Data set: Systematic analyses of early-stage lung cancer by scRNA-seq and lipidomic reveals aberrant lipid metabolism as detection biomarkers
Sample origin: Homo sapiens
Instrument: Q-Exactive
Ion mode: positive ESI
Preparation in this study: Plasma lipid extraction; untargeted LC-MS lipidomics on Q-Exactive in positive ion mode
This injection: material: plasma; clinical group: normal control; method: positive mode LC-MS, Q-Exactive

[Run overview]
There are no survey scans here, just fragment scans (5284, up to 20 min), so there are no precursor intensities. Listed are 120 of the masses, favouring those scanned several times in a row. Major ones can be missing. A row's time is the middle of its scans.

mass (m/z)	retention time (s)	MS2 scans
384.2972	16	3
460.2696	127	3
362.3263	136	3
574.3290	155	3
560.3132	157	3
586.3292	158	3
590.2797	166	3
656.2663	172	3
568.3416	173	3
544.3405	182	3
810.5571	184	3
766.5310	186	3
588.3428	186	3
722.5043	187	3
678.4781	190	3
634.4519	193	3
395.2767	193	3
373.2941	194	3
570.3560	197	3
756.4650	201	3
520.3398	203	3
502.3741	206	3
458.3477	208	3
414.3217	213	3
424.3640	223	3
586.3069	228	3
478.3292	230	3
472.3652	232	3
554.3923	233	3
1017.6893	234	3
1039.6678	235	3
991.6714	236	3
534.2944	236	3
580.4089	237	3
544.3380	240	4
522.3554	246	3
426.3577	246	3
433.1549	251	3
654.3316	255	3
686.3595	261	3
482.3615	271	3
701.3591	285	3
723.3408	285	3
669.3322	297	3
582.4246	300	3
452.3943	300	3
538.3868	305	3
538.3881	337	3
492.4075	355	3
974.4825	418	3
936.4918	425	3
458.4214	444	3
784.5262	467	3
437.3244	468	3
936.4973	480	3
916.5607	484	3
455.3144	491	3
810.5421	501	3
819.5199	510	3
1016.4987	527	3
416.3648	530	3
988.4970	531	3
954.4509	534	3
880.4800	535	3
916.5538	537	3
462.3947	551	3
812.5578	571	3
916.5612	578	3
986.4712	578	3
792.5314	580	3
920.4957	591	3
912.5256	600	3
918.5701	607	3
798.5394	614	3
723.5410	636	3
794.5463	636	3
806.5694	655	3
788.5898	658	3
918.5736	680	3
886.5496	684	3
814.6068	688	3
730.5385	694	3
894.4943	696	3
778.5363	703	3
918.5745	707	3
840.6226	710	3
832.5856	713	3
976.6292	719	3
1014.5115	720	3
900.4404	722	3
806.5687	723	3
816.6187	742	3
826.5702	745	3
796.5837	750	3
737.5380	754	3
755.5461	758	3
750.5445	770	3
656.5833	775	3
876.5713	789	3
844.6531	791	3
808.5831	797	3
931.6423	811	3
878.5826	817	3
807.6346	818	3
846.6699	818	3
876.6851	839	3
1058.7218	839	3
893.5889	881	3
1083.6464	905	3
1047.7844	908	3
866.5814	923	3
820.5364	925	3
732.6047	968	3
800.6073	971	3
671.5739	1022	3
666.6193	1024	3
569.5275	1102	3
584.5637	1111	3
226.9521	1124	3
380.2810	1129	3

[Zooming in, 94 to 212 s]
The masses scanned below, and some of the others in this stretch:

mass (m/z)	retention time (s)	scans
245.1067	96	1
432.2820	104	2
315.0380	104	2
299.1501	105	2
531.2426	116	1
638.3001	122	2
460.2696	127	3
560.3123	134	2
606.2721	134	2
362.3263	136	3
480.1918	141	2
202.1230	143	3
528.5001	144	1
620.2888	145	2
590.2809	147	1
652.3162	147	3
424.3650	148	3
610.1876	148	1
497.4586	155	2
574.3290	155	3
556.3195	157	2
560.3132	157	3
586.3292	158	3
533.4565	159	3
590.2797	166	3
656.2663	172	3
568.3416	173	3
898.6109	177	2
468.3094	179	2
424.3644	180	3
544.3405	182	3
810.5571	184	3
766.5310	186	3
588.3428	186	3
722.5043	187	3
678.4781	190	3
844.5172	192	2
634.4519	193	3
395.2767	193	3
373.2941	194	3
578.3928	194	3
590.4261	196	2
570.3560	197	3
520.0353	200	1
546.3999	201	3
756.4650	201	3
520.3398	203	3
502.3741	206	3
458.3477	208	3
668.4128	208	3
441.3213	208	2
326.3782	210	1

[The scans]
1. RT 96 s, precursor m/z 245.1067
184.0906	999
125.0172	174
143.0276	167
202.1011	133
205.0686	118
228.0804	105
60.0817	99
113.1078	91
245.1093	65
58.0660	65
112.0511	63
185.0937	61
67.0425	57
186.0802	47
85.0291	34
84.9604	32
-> Fragment formulas: 228.0804 C9H14N3O2S+, 202.1011 C8H16N3OS+, 184.0906 C8H14N3S+, 143.0276 C5H7N2OS+, 125.0172 C5H5N2S+, 60.0817 C3H10N+. Ion formula probably C9H17N4O2S+.

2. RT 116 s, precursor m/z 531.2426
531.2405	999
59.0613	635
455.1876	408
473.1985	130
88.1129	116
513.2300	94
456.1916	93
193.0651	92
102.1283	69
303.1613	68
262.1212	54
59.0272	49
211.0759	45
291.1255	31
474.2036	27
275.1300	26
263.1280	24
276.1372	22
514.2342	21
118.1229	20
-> Assigned ions: 473.1985 C30H25N4O2+, 455.1876 C30H23N4O+, 88.1129 C5H14N+, 59.0613 C2H7N2+. Ion C33H31N4O3+, likely [M+H]+ of C33H30N4O3; structure open. Class: Benzimidazoles.
Possible structures for C33H30N4O3 [M+H]+ (probability):
CCC(O)c1nc2c(C)cc(-c3nc4ccccc4n3C)cc2n1Cc1ccc(-c2ccccc2C(=O)O)cc1 (in silico): 0.12
CCC(O)c1nc2cc(-c3nc4ccccc4n3C)cc(C)c2n1Cc1ccc(-c2ccccc2C(=O)O)cc1 (in silico): 0.05
none of these: 0.83

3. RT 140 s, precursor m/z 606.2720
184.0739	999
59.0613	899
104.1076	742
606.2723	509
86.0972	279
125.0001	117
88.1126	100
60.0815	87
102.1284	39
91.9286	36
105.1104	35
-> By mass alone: 104.1076 C5H14NO+, 88.1126 C5H14N+, 86.0972 C5H12N+, 60.0815 C3H10N+, 59.0613 C2H7N2+. Often a marker: 104.1076 (choline); isomers are possible.

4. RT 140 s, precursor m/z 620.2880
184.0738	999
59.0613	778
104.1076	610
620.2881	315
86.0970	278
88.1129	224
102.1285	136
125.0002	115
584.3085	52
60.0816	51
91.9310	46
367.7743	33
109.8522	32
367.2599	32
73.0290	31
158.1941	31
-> By mass alone: 104.1076 C5H14NO+, 102.1285 C6H16N+, 88.1129 C5H14N+, 86.0970 C5H12N+, 59.0613 C2H7N2+. Often a marker: 104.1076 (choline); isomers are possible.

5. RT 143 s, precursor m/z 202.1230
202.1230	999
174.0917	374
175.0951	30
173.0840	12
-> Precursor loses C2H4 to 174.0917. Tentatively 6-ethoxy-2,4-dimethylquinoline, CCOc1ccc2nc(C)cc(C)c2c1 (C13H15NO, [M+H]+).
Possible structures for C13H15NO [M+H]+ (probability):
6-ethoxy-2,4-dimethylquinoline, CCOc1ccc2nc(C)cc(C)c2c1: 0.67
none of these: 0.33

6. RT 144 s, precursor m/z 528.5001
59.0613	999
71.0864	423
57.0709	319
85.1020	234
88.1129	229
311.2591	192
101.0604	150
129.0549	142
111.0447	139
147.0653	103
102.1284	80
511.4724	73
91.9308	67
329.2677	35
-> Peaks explained: 71.0864 C5H11+, 57.0709 C4H9+. Ion formula C32H66NO4+; adduct and structure open. Class: Fatty Acyls.

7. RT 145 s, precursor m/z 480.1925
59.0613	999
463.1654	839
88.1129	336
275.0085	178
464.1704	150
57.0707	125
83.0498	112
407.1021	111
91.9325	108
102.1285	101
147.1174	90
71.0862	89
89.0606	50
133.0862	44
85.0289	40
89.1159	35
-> Ion formula probably C20H36NO8P2+.

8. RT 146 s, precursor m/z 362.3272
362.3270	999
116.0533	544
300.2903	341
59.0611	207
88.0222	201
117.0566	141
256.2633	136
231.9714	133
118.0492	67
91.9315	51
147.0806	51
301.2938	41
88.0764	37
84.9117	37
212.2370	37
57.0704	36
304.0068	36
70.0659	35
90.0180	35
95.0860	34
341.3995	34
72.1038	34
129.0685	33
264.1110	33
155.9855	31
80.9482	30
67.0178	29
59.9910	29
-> Ion formula C20H44NO4+; adduct and structure open. A better scan would help confirm this.

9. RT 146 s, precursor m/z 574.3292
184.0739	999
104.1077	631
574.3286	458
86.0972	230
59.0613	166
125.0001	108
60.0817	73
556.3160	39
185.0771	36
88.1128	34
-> Ion formula probably C26H54ClNO8P+. A better scan would help confirm this.
Possible structures for C26H54ClNO8P [M]+ (probability):
CCCCCCCCC(O)C(Cl)CCCCCCCC(=O)OC(CO)CO[P+]([O-])(O)OCC[N+](C)(C)C: 0.12
none of these: 0.88

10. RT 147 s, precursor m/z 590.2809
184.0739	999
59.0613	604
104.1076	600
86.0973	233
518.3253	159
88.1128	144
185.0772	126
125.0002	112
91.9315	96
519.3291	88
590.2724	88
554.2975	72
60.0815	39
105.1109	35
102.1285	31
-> Ranked ion formulas (unconfirmed): C32H45KN3O3S+ 0.67. The first would be C32H45N3O3S as [M+K]+. Assuming C32H45KN3O3S+: peaks explained: 104.1076 C5H14NO+, 86.0973 C5H12N+, 59.0613 C2H7N2+.

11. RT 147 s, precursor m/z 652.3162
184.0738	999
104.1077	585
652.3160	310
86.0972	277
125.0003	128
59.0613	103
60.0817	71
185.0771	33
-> By mass alone: 104.1077 C5H14NO+, 86.0972 C5H12N+, 60.0817 C3H10N+, 59.0613 C2H7N2+. Often a marker: 104.1077 (choline); isomers are possible.

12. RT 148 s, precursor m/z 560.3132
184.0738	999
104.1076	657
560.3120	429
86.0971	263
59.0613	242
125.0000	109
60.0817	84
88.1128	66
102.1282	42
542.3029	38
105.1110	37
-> By mass alone: 104.1076 C5H14NO+, 88.1128 C5H14N+, 86.0971 C5H12N+, 60.0817 C3H10N+, 59.0613 C2H7N2+. Often a marker: 104.1076 (choline); isomers are possible. Ranked ion formulas (unconfirmed): C33H42N3O5+ 0.19.

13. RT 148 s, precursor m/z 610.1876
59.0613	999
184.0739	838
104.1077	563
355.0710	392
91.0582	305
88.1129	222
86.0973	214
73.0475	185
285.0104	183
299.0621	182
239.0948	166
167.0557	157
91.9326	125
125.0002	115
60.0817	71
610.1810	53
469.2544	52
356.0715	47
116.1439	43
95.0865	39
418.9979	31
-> Reads as siloxane background ion. A better scan would help confirm this.

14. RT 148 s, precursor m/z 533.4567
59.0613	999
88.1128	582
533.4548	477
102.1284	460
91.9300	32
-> Ion formula C32H62NaO4+; adduct and structure open. Another ion of the same compound would help confirm this. Some main peaks are unassigned, so the spectrum may be mixed.

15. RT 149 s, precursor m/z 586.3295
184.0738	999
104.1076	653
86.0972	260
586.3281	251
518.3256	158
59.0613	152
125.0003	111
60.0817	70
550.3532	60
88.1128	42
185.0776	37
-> By mass alone: 104.1076 C5H14NO+, 86.0972 C5H12N+, 60.0817 C3H10N+, 59.0613 C2H7N2+. Often a marker: 104.1076 (choline); isomers are possible.

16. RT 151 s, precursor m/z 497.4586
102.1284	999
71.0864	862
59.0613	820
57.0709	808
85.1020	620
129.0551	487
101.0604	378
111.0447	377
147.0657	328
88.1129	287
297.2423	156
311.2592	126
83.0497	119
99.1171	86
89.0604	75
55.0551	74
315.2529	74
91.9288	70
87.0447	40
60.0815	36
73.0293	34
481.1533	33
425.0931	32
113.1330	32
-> Fragments: 71.0864 C5H11+, 57.0709 C4H9+. Ion formula C31H61O4+; adduct and structure open. Class: Fatty Acyls.

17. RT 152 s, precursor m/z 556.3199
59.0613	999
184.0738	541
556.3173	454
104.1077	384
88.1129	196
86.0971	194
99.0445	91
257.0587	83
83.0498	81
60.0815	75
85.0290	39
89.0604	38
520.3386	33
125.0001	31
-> By mass alone: 104.1077 C5H14NO+, 88.1129 C5H14N+, 86.0971 C5H12N+, 60.0815 C3H10N+, 59.0613 C2H7N2+. Often a marker: 104.1077 (choline); isomers are possible.

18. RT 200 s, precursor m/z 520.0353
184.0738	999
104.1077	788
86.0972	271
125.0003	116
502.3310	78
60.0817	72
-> By mass alone: 104.1077 C5H14NO+, 86.0972 C5H12N+, 60.0817 C3H10N+. Often a marker: 104.1077 (choline); isomers are possible.

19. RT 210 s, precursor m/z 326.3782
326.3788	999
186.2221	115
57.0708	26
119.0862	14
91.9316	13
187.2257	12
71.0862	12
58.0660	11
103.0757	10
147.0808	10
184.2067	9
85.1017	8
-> Fragment formulas: 186.2221 C12H28N+, 71.0862 C5H11+, 58.0660 C3H8N+, 57.0708 C4H9+. Didecyl-dimethylammonium, CCCCCCCCCC[N+](C)(C)CCCCCCCCCC or a close isomer (C22H48N, [M]+). Class: Organonitrogen compounds.

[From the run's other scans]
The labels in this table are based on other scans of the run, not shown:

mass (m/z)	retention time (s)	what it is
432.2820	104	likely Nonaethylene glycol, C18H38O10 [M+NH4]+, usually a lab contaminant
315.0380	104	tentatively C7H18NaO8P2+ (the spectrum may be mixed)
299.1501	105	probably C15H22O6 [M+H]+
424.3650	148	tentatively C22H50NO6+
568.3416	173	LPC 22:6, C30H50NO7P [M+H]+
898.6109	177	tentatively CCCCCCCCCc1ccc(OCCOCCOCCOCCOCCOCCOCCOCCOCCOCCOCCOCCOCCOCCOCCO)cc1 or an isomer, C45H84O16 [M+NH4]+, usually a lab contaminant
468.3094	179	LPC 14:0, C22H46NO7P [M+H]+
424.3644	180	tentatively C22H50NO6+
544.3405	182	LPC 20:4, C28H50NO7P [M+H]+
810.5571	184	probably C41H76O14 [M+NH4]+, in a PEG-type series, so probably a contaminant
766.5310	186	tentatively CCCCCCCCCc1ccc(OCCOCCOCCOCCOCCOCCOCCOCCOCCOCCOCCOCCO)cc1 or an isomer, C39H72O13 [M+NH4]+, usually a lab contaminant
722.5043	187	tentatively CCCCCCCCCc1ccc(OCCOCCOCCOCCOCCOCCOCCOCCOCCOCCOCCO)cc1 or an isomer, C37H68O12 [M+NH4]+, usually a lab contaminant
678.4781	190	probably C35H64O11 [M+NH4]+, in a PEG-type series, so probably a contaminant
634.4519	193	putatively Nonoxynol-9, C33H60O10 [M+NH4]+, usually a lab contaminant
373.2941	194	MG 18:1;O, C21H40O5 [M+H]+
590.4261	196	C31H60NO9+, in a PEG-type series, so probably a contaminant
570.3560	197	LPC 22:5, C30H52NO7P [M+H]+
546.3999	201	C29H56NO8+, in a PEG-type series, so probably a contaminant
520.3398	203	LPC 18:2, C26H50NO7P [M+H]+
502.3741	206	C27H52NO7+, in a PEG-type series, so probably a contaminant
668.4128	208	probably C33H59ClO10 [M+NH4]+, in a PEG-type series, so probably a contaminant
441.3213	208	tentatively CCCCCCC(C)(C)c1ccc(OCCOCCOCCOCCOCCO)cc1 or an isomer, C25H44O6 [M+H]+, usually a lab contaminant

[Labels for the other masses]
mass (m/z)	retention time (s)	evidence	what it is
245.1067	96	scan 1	tentatively C9H17N4O2S+
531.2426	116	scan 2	probably C33H30N4O3 [M+H]+
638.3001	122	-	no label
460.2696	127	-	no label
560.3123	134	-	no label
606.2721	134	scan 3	no label
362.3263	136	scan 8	probably C20H44NO4+
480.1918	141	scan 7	tentatively C20H36NO8P2+
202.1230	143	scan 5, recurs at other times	tentatively 6-ethoxy-2,4-dimethylquinoline, C13H15NO [M+H]+ (perhaps background, or a peak's tail)
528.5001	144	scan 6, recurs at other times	C32H66NO4+ (perhaps background, or a peak's tail)
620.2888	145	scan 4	no label
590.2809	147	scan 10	no label
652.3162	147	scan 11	no label
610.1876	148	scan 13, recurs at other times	probably a siloxane background ion (perhaps background, or a peak's tail)
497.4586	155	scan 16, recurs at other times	C31H61O4+ (perhaps background, or a peak's tail)
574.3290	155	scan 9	tentatively C26H54ClNO8P+
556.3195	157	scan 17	no label
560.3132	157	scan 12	no label
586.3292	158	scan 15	no label
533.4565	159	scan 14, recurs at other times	probably C32H62NaO4+ (the spectrum may be mixed) (perhaps background, or a peak's tail)
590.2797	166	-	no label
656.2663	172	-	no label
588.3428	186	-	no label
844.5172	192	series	likely a PEG-type polymer or detergent, one of a series with steps of C2H4O
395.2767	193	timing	probably [M+Na]+ of the molecule that gives 373.2941 (MG 18:1;O)
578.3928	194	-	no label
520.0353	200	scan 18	no label
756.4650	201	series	likely a PEG-type polymer or detergent, one of a series with steps of C2H4O
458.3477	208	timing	probably [M+NH4]+ of the molecule that gives 441.3213 (tentatively CCCCCCC(C)(C)c1ccc(OCCOCCOCCOCCOCCO)cc1 or an isomer), usually a lab contaminant
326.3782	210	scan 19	Didecyl-dimethylammonium or an isomer, C22H48N [M]+, usually a lab contaminant

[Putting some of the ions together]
- At 194 s, 2 masses probably come from one molecule, MG 18:1;O (C21H40O5): 373.2941 [M+H]+ and 395.2767 [M+Na]+.
- At 208 s, 2 masses probably come from one molecule, tentatively CCCCCCC(C)(C)c1ccc(OCCOCCOCCOCCOCCO)cc1 or an isomer (C25H44O6), usually a lab contaminant: 441.3213 [M+H]+ and 458.3477 [M+NH4]+.